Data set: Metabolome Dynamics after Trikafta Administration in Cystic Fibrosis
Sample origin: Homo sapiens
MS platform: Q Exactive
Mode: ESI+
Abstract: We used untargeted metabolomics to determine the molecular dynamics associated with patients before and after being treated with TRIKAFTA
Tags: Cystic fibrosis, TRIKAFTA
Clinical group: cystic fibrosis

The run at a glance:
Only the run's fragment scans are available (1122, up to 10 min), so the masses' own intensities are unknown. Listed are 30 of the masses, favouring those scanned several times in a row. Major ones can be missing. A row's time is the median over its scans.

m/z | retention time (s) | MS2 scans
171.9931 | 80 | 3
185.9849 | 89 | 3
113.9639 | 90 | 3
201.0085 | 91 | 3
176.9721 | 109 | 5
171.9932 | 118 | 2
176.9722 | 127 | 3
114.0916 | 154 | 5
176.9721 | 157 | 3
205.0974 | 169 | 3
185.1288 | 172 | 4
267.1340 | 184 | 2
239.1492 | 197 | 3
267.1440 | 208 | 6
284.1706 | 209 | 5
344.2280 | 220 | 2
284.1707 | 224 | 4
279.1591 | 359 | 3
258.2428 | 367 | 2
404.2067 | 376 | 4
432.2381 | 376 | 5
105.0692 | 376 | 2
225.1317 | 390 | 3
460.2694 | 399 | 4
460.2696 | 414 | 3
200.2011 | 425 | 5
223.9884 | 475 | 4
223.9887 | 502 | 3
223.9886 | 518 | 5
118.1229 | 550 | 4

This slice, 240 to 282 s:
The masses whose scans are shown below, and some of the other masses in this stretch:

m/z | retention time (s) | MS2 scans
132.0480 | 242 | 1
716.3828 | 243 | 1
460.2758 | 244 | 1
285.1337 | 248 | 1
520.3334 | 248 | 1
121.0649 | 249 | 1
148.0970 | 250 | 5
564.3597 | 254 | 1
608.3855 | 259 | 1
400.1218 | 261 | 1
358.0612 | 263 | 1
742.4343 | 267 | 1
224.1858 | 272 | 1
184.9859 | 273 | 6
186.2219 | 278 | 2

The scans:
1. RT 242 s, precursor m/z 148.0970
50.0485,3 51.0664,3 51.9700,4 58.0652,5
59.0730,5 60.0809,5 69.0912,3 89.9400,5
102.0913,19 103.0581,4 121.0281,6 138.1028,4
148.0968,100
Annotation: Ion formula C6H14NO3+; adduct and structure open. A better scan would help confirm this.
Peaks: 58.0652: C3H8N+ (C3H6O3 lost) | 60.0809: C3H10N+ (C3H4O3 lost) | 102.0913: C5H12NO+ (CH2O2 lost) | 148.0968: C6H14NO3+ (precursor)

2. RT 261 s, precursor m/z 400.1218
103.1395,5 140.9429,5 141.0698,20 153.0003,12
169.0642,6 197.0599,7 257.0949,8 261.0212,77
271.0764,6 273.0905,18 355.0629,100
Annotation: Ion formula probably C21H22NO5S+.
Peaks: 141.0698: C11H9+ | 153.0003: C7H5O2S+ | 169.0642: C12H9O+ | 197.0599: C13H9O2+ | 261.0212: C13H9O4S+ (C8H13NO lost) | 273.0905: C19H13O2+ | 355.0629: C19H15O5S+ (C2H7N lost)

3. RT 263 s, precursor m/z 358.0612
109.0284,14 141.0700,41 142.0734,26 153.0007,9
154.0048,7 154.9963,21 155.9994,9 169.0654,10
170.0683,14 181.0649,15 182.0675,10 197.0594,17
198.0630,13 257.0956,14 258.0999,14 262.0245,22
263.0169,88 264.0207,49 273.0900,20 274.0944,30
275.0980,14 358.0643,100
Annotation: Likely metal adduct ion.

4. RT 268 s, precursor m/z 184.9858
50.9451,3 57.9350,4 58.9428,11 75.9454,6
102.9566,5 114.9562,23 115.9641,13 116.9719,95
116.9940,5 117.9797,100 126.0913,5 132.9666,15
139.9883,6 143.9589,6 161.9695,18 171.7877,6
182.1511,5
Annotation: Likely inorganic or metal-containing ion.

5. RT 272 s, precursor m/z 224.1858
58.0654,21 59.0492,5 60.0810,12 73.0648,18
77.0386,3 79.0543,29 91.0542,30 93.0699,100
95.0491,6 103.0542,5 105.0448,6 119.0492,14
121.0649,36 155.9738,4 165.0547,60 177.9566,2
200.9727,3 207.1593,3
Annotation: Ion formula probably C10H26NO4+.
Peaks: 59.0492: C3H7O+ | 73.0648: C4H9O+ | 79.0543: C6H7+ | 91.0542: C7H7+ | 93.0699: C7H9+ | 95.0491: C6H7O+

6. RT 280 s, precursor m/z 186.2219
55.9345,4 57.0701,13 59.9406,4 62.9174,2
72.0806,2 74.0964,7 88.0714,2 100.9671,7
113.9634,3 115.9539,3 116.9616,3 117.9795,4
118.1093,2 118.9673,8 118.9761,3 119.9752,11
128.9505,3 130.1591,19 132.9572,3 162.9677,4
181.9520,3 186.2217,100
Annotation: Ion formula C12H28N+; adduct and structure open.

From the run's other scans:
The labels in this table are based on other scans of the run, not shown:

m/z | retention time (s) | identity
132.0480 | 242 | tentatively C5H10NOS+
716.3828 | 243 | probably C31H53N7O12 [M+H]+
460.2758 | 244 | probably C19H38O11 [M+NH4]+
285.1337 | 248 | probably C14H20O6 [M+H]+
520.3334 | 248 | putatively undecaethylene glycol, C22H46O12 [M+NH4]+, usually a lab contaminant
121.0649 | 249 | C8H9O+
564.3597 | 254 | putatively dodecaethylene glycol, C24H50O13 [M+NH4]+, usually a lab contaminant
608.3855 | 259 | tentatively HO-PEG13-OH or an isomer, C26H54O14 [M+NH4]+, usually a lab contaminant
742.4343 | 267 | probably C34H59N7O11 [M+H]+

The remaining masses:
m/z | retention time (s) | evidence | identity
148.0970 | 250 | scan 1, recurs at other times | probably C6H14NO3+ (perhaps background, or a peak's tail)
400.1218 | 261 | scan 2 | tentatively C21H22NO5S+
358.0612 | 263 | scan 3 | probably a metal adduct ion
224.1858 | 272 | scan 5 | tentatively C10H26NO4+
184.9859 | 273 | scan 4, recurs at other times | probably an inorganic or metal-containing ion (perhaps background, or a peak's tail)
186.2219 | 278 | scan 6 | probably C12H28N+